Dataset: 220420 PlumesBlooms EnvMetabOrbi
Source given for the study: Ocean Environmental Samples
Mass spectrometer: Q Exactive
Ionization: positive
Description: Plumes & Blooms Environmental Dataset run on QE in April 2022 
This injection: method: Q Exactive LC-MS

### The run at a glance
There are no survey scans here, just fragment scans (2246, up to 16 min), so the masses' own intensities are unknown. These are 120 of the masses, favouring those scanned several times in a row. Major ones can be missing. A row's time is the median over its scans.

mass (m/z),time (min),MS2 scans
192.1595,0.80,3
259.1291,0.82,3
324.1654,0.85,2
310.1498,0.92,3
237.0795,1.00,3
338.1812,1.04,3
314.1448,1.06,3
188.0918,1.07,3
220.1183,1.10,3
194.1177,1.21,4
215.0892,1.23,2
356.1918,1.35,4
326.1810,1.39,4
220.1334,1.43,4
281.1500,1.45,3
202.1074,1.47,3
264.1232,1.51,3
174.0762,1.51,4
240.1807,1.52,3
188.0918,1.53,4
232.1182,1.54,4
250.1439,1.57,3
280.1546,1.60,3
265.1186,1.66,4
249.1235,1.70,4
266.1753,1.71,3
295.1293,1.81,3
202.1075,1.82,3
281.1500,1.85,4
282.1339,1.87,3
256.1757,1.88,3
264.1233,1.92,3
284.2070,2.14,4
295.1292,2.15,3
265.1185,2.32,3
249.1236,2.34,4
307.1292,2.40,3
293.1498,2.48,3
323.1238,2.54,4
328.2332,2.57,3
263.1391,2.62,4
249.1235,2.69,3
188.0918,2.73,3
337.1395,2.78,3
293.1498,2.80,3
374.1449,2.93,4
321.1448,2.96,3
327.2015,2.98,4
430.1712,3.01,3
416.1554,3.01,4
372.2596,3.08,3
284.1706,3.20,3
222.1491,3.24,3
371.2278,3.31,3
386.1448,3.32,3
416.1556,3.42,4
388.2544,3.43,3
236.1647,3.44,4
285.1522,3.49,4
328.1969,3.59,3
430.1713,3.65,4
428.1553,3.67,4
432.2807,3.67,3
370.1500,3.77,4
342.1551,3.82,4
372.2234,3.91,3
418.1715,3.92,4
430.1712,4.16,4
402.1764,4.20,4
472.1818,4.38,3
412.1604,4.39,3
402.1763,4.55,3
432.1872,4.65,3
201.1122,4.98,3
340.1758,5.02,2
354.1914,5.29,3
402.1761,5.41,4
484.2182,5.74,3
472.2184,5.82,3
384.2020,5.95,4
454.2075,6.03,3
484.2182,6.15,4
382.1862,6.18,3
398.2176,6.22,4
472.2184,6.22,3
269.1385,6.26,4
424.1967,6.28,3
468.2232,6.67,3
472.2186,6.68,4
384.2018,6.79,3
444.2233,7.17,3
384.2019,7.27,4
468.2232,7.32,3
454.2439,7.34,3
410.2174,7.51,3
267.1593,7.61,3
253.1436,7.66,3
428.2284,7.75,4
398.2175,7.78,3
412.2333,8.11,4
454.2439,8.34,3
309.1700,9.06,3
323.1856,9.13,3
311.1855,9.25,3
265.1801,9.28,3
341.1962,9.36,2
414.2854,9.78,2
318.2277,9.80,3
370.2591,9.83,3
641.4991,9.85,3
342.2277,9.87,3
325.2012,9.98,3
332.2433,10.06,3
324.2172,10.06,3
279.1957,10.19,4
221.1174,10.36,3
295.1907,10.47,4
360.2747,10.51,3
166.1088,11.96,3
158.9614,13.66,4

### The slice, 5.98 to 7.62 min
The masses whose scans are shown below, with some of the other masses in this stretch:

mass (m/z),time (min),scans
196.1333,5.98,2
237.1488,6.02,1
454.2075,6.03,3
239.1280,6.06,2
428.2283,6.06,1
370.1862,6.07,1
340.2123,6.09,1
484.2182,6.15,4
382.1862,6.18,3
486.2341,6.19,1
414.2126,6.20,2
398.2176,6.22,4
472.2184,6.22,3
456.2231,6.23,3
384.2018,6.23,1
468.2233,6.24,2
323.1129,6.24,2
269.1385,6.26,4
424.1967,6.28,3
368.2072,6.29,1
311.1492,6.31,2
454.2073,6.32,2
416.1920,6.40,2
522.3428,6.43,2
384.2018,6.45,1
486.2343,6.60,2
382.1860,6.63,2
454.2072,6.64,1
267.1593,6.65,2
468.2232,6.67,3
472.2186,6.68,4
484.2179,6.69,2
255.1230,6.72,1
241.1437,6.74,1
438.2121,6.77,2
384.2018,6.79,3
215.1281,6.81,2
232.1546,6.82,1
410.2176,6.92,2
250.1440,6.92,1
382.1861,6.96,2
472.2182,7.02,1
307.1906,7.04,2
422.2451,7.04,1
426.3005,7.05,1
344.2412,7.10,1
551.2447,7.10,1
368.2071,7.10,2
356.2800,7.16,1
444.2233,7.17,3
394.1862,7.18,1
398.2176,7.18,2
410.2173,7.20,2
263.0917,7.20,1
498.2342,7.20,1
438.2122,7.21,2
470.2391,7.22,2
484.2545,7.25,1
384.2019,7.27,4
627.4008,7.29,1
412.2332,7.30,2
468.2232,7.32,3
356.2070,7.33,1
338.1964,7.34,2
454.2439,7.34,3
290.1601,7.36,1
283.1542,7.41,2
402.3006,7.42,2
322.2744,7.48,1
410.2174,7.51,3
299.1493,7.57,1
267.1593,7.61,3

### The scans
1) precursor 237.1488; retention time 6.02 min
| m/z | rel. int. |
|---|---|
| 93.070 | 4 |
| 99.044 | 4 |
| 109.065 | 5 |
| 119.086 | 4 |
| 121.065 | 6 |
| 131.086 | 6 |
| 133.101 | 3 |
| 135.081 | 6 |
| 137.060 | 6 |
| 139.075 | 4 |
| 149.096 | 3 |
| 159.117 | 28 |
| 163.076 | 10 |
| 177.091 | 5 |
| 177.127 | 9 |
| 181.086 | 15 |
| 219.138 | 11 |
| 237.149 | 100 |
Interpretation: Ion C14H21O3+, likely [M+H]+ of C14H20O3; structure open.
Annotated peaks: m/z 93.070 C7H9+; m/z 99.044 C5H7O2+; m/z 109.065 C7H9O+; m/z 119.086 C9H11+; m/z 121.065 C8H9O+; m/z 131.086 C10H11+; m/z 133.101 C10H13+; m/z 135.081 C9H11O+; m/z 137.060 C8H9O2+; m/z 139.075 C8H11O2+; m/z 149.096 C10H13O+; m/z 159.117 C12H15+; m/z 163.076 C10H11O2+; m/z 177.091 C11H13O2+; m/z 177.127 C12H17O+; m/z 181.086 C10H13O3+; m/z 219.138 C14H19O2+; m/z 237.149 C14H21O3+ precursor

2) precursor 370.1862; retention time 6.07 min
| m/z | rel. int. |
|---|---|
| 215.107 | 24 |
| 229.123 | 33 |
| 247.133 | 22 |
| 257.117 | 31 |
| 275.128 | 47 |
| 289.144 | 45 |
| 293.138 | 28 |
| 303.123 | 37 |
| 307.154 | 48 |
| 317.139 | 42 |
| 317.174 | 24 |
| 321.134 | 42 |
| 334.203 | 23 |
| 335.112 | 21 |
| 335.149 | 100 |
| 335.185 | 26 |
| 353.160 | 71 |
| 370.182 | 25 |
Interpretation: Ion C18H28NO7+, likely [M+NH4]+ of C18H24O7; structure open.
Annotated peaks: m/z 229.123 C15H17O2+; m/z 247.133 C15H19O3+; m/z 257.117 C16H17O3+; m/z 275.128 C16H19O4+; m/z 289.144 C17H21O4+; m/z 293.138 C16H21O5+; m/z 303.123 C17H19O5+; m/z 307.154 C17H23O5+; m/z 317.139 C18H21O5+; m/z 321.134 C17H21O6+; m/z 335.149 C18H23O6+; m/z 353.160 C18H25O7+; m/z 370.182 C18H28NO7+ precursor

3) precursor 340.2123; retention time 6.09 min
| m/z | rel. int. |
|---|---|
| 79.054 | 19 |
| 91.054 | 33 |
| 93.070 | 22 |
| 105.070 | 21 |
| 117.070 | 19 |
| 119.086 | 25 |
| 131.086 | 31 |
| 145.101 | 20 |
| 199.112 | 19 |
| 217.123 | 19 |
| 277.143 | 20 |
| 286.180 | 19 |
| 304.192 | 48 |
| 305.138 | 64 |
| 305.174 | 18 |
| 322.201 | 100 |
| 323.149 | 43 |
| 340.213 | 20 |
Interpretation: Ion formula C18H30NO5+; adduct and structure open.
Annotated peaks: m/z 79.054 C6H7+; m/z 91.054 C7H7+; m/z 93.070 C7H9+; m/z 105.070 C8H9+; m/z 117.070 C9H9+; m/z 119.086 C9H11+; m/z 131.086 C10H11+; m/z 145.101 C11H13+; m/z 277.143 C16H21O4+; m/z 286.180 C18H24NO2+; m/z 304.192 C18H26NO3+; m/z 305.174 C18H25O4+; m/z 322.201 C18H28NO4+; m/z 340.213 C18H30NO5+ precursor

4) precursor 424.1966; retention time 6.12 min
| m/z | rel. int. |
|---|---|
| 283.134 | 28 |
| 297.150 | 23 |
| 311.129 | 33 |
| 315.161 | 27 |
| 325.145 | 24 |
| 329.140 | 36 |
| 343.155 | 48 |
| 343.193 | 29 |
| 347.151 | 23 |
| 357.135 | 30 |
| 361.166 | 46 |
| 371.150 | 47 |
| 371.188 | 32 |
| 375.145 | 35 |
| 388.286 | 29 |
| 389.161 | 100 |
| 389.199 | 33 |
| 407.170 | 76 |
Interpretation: Ion C21H30NO8+, likely [M+NH4]+ of C21H26O8; structure open.
Annotated peaks: m/z 283.134 C18H19O3+; m/z 297.150 C19H21O3+; m/z 311.129 C19H19O4+; m/z 325.145 C20H21O4+; m/z 343.155 C20H23O5+; m/z 371.150 C21H23O6+; m/z 375.145 C20H23O7+; m/z 389.161 C21H25O7+; m/z 407.170 C21H27O8+

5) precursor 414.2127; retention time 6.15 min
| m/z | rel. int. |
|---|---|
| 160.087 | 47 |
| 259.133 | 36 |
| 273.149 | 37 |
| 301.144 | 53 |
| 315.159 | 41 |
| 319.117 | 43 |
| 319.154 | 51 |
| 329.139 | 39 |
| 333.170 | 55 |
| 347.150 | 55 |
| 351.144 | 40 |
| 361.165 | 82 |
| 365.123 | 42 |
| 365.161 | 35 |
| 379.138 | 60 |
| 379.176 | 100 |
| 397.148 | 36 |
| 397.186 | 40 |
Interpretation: Ion C20H32NO8+, likely [M+NH4]+ of C20H28O8; structure open.
Annotated peaks: m/z 273.149 C17H21O3+; m/z 301.144 C18H21O4+; m/z 315.159 C19H23O4+; m/z 319.117 C17H19O6+; m/z 319.154 C18H23O5+; m/z 329.139 C19H21O5+; m/z 333.170 C19H25O5+; m/z 347.150 C19H23O6+; m/z 351.144 C18H23O7+; m/z 361.165 C20H25O6+; m/z 365.161 C19H25O7+; m/z 379.176 C20H27O7+; m/z 397.186 C20H29O8+

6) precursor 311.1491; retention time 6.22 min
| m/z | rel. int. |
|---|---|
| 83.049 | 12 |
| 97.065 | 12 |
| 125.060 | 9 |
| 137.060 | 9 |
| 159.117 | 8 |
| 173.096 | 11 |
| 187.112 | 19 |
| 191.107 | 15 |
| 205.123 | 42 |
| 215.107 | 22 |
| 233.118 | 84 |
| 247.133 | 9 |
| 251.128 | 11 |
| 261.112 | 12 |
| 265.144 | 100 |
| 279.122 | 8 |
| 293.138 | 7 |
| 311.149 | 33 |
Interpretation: Ion C16H23O6+, likely [M+H]+ of C16H22O6; structure open.
Annotated peaks: m/z 83.049 C5H7O+; m/z 97.065 C6H9O+; m/z 125.060 C7H9O2+; m/z 137.060 C8H9O2+; m/z 159.117 C12H15+; m/z 173.096 C12H13O+; m/z 187.112 C13H15O+; m/z 191.107 C12H15O2+; m/z 205.123 C13H17O2+; m/z 215.107 C14H15O2+; m/z 233.118 C14H17O3+; m/z 247.133 C15H19O3+; m/z 251.128 C14H19O4+; m/z 261.112 C15H17O4+; m/z 265.144 C15H21O4+; m/z 293.138 C16H21O5+; m/z 311.149 C16H23O6+ precursor

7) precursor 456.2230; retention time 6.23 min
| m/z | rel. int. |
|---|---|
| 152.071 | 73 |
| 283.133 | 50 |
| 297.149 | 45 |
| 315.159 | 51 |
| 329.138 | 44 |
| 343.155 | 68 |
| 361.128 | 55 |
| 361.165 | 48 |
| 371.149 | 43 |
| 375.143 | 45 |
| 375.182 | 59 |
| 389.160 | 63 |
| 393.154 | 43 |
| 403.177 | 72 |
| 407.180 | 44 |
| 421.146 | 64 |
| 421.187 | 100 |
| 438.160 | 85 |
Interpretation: Ion formula C22H34NO9+; adduct and structure open.
Annotated peaks: m/z 152.071 C8H10NO2+; m/z 297.149 C19H21O3+; m/z 315.159 C19H23O4+; m/z 329.138 C19H21O5+; m/z 343.155 C20H23O5+; m/z 361.128 C19H21O7+; m/z 361.165 C20H25O6+; m/z 371.149 C21H23O6+; m/z 375.143 C20H23O7+; m/z 375.182 C21H27O6+; m/z 389.160 C21H25O7+; m/z 393.154 C20H25O8+; m/z 421.187 C22H29O8+

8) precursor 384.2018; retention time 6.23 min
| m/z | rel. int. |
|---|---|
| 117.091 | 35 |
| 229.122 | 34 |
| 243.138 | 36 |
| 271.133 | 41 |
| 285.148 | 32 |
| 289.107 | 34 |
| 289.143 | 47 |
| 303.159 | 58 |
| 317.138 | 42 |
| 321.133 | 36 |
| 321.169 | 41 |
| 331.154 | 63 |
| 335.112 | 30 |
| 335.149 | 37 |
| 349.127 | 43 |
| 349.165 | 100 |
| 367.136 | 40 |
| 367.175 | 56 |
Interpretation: Ion C19H30NO7+, likely [M+NH4]+ of C19H26O7; structure open.
Annotated peaks: m/z 117.091 C6H13O2+; m/z 243.138 C16H19O2+; m/z 271.133 C17H19O3+; m/z 285.148 C18H21O3+; m/z 289.107 C16H17O5+; m/z 289.143 C17H21O4+; m/z 303.159 C18H23O4+; m/z 317.138 C18H21O5+; m/z 321.133 C17H21O6+; m/z 321.169 C18H25O5+; m/z 331.154 C19H23O5+; m/z 335.149 C18H23O6+; m/z 349.165 C19H25O6+; m/z 367.175 C19H27O7+

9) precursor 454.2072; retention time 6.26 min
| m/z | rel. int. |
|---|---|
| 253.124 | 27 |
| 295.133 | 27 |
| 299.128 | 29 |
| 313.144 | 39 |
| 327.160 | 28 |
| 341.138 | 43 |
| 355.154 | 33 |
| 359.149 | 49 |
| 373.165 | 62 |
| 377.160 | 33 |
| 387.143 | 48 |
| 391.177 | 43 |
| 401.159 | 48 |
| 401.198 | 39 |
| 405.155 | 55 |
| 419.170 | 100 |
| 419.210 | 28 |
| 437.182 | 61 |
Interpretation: Ion C22H32NO9+, likely [M+NH4]+ of C22H28O9; structure open.
Annotated peaks: m/z 295.133 C19H19O3+; m/z 313.144 C19H21O4+; m/z 327.160 C20H23O4+; m/z 341.138 C20H21O5+; m/z 355.154 C21H23O5+; m/z 359.149 C20H23O6+; m/z 373.165 C21H25O6+; m/z 377.160 C20H25O7+; m/z 405.155 C21H25O8+; m/z 419.170 C22H27O8+; m/z 437.182 C22H29O9+

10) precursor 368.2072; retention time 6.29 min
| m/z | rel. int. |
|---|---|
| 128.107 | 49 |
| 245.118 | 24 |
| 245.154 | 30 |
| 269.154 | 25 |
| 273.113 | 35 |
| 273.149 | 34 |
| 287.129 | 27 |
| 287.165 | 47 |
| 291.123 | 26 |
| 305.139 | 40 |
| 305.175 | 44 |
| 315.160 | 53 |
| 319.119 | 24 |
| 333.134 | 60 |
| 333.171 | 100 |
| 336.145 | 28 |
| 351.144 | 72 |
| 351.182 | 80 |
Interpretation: Ion formula C19H30NO6+; adduct and structure open.
Annotated peaks: m/z 245.154 C16H21O2+; m/z 269.154 C18H21O2+; m/z 273.113 C16H17O4+; m/z 273.149 C17H21O3+; m/z 287.129 C17H19O4+; m/z 287.165 C18H23O3+; m/z 291.123 C16H19O5+; m/z 305.139 C17H21O5+; m/z 305.175 C18H25O4+; m/z 315.160 C19H23O4+; m/z 333.171 C19H25O5+; m/z 351.182 C19H27O6+

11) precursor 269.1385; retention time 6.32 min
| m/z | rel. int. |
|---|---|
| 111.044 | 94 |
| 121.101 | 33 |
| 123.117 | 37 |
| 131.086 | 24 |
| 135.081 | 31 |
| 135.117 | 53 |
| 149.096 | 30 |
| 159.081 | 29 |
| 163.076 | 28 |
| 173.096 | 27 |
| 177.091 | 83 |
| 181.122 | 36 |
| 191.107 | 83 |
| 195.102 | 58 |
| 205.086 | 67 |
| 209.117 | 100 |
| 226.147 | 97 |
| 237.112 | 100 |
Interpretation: Ion C14H21O5+, likely [M+H]+ of C14H20O5; structure open.
Annotated peaks: m/z 111.044 C6H7O2+; m/z 121.101 C9H13+; m/z 123.117 C9H15+; m/z 131.086 C10H11+; m/z 135.081 C9H11O+; m/z 135.117 C10H15+; m/z 149.096 C10H13O+; m/z 159.081 C11H11O+; m/z 163.076 C10H11O2+; m/z 173.096 C12H13O+; m/z 177.091 C11H13O2+; m/z 181.122 C11H17O2+; m/z 191.107 C12H15O2+; m/z 195.102 C11H15O3+; m/z 205.086 C12H13O3+; m/z 209.117 C12H17O3+; m/z 237.112 C13H17O4+

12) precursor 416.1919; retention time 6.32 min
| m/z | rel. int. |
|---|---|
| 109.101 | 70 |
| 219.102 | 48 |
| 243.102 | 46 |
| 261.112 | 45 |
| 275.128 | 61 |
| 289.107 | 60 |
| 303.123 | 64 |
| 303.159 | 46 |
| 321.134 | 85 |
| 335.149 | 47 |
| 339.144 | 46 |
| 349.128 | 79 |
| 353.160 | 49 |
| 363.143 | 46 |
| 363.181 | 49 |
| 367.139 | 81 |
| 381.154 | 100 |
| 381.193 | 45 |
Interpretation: Ion C19H30NO9+, likely [M+NH4]+ of C19H26O9; structure open.
Annotated peaks: m/z 109.101 C8H13+; m/z 219.102 C13H15O3+; m/z 275.128 C16H19O4+; m/z 289.107 C16H17O5+; m/z 303.123 C17H19O5+; m/z 303.159 C18H23O4+; m/z 321.134 C17H21O6+; m/z 335.149 C18H23O6+; m/z 339.144 C17H23O7+; m/z 349.128 C18H21O7+; m/z 353.160 C18H25O7+; m/z 367.139 C18H23O8+; m/z 381.154 C19H25O8+

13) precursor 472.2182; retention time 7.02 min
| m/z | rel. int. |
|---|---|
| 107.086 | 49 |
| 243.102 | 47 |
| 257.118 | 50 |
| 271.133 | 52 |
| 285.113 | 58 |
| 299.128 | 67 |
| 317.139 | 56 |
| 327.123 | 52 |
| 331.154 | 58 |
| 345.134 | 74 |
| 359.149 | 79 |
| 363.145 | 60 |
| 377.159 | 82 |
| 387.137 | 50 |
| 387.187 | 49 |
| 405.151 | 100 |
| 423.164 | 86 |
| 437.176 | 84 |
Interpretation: Ion C22H34NO10+, likely [M+NH4]+ of C22H30O10; structure open.
Annotated peaks: m/z 107.086 C8H11+; m/z 243.102 C15H15O3+; m/z 257.118 C16H17O3+; m/z 327.123 C19H19O5+; m/z 331.154 C19H23O5+; m/z 345.134 C19H21O6+; m/z 359.149 C20H23O6+; m/z 363.145 C19H23O7+

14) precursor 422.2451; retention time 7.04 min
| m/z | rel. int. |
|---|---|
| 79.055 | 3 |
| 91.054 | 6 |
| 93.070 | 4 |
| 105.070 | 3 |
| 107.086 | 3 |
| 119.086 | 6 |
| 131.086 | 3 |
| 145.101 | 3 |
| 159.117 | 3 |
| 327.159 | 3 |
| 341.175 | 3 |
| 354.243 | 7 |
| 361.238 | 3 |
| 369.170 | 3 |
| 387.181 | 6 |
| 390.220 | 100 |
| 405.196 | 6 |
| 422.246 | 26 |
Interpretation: Neutral losses: CH4O to 390.220. Low-mass fragments fit 119.086 C9H11+, 91.054 C7H7+.

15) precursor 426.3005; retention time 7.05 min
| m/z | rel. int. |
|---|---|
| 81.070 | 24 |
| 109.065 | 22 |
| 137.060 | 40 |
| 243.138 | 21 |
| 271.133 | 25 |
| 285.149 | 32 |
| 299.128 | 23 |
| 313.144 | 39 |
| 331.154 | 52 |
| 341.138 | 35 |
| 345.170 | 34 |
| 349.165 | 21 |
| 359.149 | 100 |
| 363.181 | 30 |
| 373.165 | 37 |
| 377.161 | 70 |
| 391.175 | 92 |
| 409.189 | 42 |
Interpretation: Low-mass fragments fit 137.060 C8H9O2+, 109.065 C7H9O+, 81.070 C6H9+.

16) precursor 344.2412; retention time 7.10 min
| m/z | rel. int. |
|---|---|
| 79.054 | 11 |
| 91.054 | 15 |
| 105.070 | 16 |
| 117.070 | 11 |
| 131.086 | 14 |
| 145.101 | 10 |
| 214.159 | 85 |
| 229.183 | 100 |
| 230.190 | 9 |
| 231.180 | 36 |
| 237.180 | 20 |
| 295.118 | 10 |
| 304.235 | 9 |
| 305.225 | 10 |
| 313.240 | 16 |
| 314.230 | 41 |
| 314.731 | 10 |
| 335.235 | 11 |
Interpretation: Neutral losses: CH2O to 314.230. Low-mass fragments fit 145.101 C11H13+, 131.086 C10H11+, 117.070 C9H9+, 105.070 C8H9+, 91.054 C7H7+, 79.054 C6H7+. Commonly read as 91.054 (benzyl or tropylium), though other structures fit.

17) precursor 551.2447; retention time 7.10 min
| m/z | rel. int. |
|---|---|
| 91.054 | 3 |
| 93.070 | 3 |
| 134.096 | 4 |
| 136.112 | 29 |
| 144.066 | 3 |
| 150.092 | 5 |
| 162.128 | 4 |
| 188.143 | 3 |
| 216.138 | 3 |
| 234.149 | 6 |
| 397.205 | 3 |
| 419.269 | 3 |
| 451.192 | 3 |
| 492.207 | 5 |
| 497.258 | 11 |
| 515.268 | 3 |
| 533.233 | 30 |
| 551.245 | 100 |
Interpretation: Neutral losses: H2O to 533.233, HCl to 515.268. Low-mass fragments fit 162.128 C11H16N+, 150.092 C9H12NO+, 144.066 C6H10NO3+, 136.112 C9H14N+, 134.096 C9H12N+, 93.070 C7H9+, 91.054 C7H7+.

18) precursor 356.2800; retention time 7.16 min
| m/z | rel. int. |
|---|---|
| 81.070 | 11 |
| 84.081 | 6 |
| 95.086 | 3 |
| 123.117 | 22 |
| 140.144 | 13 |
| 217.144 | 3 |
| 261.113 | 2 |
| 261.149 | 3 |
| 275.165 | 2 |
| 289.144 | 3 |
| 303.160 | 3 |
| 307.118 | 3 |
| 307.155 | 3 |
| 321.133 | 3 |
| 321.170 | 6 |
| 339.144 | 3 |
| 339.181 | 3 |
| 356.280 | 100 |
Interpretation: Tentative composition C20H38NO4+. Another ion of the same compound would help confirm this.
Annotated peaks: m/z 81.070 C6H9+; m/z 84.081 C5H10N+; m/z 95.086 C7H11+; m/z 123.117 C9H15+; m/z 140.144 C9H18N+; m/z 217.144 C11H21O4+; m/z 356.280 C20H38NO4+ precursor

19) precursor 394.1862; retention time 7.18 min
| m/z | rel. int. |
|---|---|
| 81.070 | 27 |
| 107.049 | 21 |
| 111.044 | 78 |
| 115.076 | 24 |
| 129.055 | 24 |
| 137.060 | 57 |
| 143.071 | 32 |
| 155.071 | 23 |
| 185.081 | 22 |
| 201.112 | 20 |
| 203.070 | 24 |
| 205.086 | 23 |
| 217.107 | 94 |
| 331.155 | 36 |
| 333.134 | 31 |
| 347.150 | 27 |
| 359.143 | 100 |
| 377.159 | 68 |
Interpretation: Ion C20H28NO7+, likely [M+NH4]+ of C20H24O7; structure open.
Annotated peaks: m/z 81.070 C6H9+; m/z 107.049 C7H7O+; m/z 111.044 C6H7O2+; m/z 115.076 C6H11O2+; m/z 129.055 C6H9O3+; m/z 137.060 C8H9O2+; m/z 143.071 C7H11O3+; m/z 155.071 C8H11O3+; m/z 185.081 C9H13O4+; m/z 201.112 C10H17O4+; m/z 203.070 C12H11O3+; m/z 205.086 C12H13O3+; m/z 217.107 C10H17O5+; m/z 331.155 C19H23O5+; m/z 333.134 C18H21O6+; m/z 347.150 C19H23O6+; m/z 377.159 C20H25O7+

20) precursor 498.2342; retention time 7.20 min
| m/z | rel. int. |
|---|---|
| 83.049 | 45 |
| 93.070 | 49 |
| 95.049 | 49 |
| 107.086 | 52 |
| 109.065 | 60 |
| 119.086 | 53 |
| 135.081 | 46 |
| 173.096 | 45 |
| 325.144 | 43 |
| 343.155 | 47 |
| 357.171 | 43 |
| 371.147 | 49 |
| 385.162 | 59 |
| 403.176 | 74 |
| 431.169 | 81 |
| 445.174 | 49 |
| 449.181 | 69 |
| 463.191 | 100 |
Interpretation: Ion formula C24H36NO10+; adduct and structure open.
Annotated peaks: m/z 83.049 C5H7O+; m/z 93.070 C7H9+; m/z 95.049 C6H7O+; m/z 107.086 C8H11+; m/z 109.065 C7H9O+; m/z 119.086 C9H11+; m/z 135.081 C9H11O+; m/z 173.096 C12H13O+; m/z 357.171 C21H25O5+; m/z 403.176 C22H27O7+; m/z 449.181 C23H29O9+

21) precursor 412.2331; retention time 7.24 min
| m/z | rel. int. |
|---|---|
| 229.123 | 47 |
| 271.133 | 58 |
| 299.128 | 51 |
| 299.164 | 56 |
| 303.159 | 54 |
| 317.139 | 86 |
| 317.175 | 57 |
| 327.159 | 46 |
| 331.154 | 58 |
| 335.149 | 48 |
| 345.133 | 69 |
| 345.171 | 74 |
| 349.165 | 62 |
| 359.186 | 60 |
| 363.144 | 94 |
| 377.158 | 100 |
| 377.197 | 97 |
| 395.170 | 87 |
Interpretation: Ion C21H34NO7+, likely [M+NH4]+ of C21H30O7; structure open.
Annotated peaks: m/z 299.128 C18H19O4+; m/z 299.164 C19H23O3+; m/z 303.159 C18H23O4+; m/z 317.139 C18H21O5+; m/z 317.175 C19H25O4+; m/z 327.159 C20H23O4+; m/z 331.154 C19H23O5+; m/z 335.149 C18H23O6+; m/z 345.171 C20H25O5+; m/z 349.165 C19H25O6+; m/z 359.186 C21H27O5+; m/z 377.197 C21H29O6+

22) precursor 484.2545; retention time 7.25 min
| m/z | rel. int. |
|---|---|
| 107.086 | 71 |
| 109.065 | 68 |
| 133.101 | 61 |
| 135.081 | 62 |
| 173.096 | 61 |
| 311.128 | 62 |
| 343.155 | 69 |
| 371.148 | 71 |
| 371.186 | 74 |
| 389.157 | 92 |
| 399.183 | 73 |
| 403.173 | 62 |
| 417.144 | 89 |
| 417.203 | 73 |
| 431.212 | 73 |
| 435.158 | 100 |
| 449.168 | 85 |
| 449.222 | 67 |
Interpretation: Ion formula C24H38NO9+; adduct and structure open.
Annotated peaks: m/z 107.086 C8H11+; m/z 109.065 C7H9O+; m/z 133.101 C10H13+; m/z 135.081 C9H11O+; m/z 173.096 C12H13O+; m/z 371.148 C21H23O6+; m/z 371.186 C22H27O5+

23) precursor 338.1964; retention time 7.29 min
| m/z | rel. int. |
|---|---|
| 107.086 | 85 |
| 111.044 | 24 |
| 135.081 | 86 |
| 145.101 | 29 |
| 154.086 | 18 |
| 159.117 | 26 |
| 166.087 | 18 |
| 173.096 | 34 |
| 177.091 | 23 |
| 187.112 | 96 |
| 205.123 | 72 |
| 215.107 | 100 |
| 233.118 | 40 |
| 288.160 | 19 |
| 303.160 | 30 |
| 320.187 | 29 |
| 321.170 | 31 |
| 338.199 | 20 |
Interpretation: Ion formula C18H28NO5+; adduct and structure open.
Annotated peaks: m/z 107.086 C8H11+; m/z 111.044 C6H7O2+; m/z 135.081 C9H11O+; m/z 145.101 C11H13+; m/z 154.086 C8H12NO2+; m/z 159.117 C12H15+; m/z 166.087 C9H12NO2+; m/z 173.096 C12H13O+; m/z 177.091 C11H13O2+; m/z 187.112 C13H15O+; m/z 205.123 C13H17O2+; m/z 233.118 C14H17O3+; m/z 288.160 C17H22NO3+; m/z 303.160 C18H23O4+; m/z 321.170 C18H25O5+; m/z 338.199 C18H28NO5+ precursor

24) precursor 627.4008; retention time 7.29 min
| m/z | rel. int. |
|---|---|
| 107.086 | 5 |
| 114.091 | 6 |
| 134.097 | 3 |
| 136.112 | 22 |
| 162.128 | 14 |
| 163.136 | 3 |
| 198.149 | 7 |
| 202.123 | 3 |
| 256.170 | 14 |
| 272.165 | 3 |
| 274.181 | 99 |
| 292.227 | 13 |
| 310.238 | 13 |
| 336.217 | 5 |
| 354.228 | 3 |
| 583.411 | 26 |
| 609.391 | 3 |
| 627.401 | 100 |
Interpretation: Ion C36H55N2O7+, likely [M+H]+ of C36H54N2O7; structure open.
Annotated peaks: m/z 107.086 C8H11+; m/z 114.091 C6H12NO+; m/z 136.112 C9H14N+; m/z 162.128 C11H16N+; m/z 198.149 C11H20NO2+; m/z 256.170 C17H22NO+; m/z 274.181 C17H24NO2+; m/z 292.227 C18H30NO2+; m/z 310.238 C18H32NO3+; m/z 336.217 C19H30NO4+; m/z 583.411 C35H55N2O5+; m/z 627.401 C36H55N2O7+ precursor

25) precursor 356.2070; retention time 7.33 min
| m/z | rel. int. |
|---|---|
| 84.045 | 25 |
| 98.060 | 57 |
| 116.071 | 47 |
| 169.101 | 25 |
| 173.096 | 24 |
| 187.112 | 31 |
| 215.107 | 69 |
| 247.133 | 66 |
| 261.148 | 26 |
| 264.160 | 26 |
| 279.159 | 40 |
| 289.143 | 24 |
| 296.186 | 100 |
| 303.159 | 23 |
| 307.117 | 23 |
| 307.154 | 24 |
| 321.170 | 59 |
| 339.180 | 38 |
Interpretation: Ion formula C18H30NO6+; adduct and structure open.
Annotated peaks: m/z 84.045 C4H6NO+; m/z 98.060 C5H8NO+; m/z 116.071 C5H10NO2+; m/z 169.101 C13H13+; m/z 173.096 C12H13O+; m/z 187.112 C13H15O+; m/z 247.133 C15H19O3+; m/z 261.148 C16H21O3+; m/z 264.160 C15H22NO3+; m/z 279.159 C16H23O4+; m/z 289.143 C17H21O4+; m/z 296.186 C16H26NO4+; m/z 303.159 C18H23O4+; m/z 307.154 C17H23O5+; m/z 321.170 C18H25O5+; m/z 339.180 C18H27O6+

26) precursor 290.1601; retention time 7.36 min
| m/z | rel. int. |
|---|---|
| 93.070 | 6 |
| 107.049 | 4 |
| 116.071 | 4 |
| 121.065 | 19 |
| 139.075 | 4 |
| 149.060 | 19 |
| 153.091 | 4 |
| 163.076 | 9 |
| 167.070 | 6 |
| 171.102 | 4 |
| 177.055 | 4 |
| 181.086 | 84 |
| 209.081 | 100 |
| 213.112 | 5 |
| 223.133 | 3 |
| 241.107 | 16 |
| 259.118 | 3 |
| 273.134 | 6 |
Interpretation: Ion C13H24NO6+, likely [M+NH4]+ of C13H20O6; structure open.
Annotated peaks: m/z 93.070 C7H9+; m/z 121.065 C8H9O+; m/z 149.060 C9H9O2+; m/z 153.091 C9H13O2+; m/z 163.076 C10H11O2+; m/z 181.086 C10H13O3+; m/z 209.081 C11H13O4+; m/z 213.112 C11H17O4+; m/z 241.107 C12H17O5+; m/z 273.134 C13H21O6+
Chance of each structure for C13H20O6 [M+NH4]+: trimethyl hept-4-ene-1,1,7-tricarboxylate, COC(=O)CCC=CCCC(C(=O)OC)C(=O)OC: 0.11; C=C(C(=O)OC)C(CCCCC(=O)OC)C(=O)OC (in silico): 0.03; none of these: 0.86

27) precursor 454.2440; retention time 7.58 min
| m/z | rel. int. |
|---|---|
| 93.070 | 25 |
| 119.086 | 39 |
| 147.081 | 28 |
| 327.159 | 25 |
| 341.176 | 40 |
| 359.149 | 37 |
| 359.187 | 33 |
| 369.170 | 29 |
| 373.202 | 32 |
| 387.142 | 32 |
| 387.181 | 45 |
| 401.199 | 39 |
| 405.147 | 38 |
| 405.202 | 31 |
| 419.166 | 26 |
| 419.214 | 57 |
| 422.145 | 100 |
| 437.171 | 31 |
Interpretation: Tentative composition C23H36NO8+.
Annotated peaks: m/z 93.070 C7H9+; m/z 119.086 C9H11+; m/z 147.081 C10H11O+; m/z 327.159 C20H23O4+; m/z 341.176 C21H25O4+; m/z 359.149 C20H23O6+; m/z 359.187 C21H27O5+; m/z 369.170 C22H25O5+; m/z 373.202 C22H29O5+; m/z 387.181 C22H27O6+

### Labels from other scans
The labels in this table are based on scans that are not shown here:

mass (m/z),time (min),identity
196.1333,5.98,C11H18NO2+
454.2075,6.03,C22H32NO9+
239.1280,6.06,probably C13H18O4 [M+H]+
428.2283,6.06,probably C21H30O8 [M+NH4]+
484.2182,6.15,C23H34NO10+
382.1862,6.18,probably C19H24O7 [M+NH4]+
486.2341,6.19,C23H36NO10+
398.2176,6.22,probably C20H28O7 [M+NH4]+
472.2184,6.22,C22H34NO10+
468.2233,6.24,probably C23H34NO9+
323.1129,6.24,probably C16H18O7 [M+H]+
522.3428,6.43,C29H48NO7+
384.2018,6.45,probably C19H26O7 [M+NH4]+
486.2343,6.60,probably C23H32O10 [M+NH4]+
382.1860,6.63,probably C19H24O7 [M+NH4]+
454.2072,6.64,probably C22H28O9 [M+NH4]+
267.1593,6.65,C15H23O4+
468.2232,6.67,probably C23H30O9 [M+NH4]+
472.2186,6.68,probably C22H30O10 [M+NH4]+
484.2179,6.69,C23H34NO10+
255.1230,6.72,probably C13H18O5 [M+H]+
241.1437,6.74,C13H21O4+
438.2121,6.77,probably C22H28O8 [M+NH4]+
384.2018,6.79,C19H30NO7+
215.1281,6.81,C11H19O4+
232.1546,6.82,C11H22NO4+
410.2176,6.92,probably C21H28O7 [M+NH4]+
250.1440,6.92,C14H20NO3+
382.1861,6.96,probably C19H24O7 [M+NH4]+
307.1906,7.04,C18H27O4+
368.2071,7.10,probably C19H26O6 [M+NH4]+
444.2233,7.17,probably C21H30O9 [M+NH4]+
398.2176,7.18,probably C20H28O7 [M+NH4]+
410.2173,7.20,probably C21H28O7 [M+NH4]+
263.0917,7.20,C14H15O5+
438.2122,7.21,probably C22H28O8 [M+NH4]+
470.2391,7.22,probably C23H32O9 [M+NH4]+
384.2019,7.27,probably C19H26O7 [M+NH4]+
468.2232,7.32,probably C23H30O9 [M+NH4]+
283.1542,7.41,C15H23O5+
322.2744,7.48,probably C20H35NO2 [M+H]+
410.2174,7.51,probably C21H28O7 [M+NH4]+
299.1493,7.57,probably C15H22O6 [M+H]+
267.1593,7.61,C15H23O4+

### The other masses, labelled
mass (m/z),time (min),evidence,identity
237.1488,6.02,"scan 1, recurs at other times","probably C14H20O3 [M+H]+ (perhaps background, or a peak's tail)"
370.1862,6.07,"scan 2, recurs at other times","probably C18H24O7 [M+NH4]+ (perhaps background, or a peak's tail)"
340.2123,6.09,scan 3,C18H30NO5+
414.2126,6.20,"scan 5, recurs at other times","probably C20H28O8 [M+NH4]+ (perhaps background, or a peak's tail)"
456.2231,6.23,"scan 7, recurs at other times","C22H34NO9+ (perhaps background, or a peak's tail)"
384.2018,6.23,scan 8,probably C19H26O7 [M+NH4]+
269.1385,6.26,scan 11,probably C14H20O5 [M+H]+
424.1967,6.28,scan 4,probably C21H26O8 [M+NH4]+
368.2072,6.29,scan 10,C19H30NO6+
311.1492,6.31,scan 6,probably C16H22O6 [M+H]+
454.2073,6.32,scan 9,probably C22H28O9 [M+NH4]+
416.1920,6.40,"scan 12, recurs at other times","probably C19H26O9 [M+NH4]+ (perhaps background, or a peak's tail)"
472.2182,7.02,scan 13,probably C22H30O10 [M+NH4]+
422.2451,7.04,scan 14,no label
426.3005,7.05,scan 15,no label
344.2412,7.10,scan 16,no label
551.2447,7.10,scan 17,no label
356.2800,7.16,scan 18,tentatively C20H38NO4+
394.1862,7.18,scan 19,probably C20H24O7 [M+NH4]+
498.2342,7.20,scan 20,C24H36NO10+
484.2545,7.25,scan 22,C24H38NO9+
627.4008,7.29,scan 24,probably C36H54N2O7 [M+H]+
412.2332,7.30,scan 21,probably C21H30O7 [M+NH4]+
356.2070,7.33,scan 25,C18H30NO6+
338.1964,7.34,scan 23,C18H28NO5+
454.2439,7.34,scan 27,tentatively C23H36NO8+
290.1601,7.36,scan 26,probably C13H20O6 [M+NH4]+
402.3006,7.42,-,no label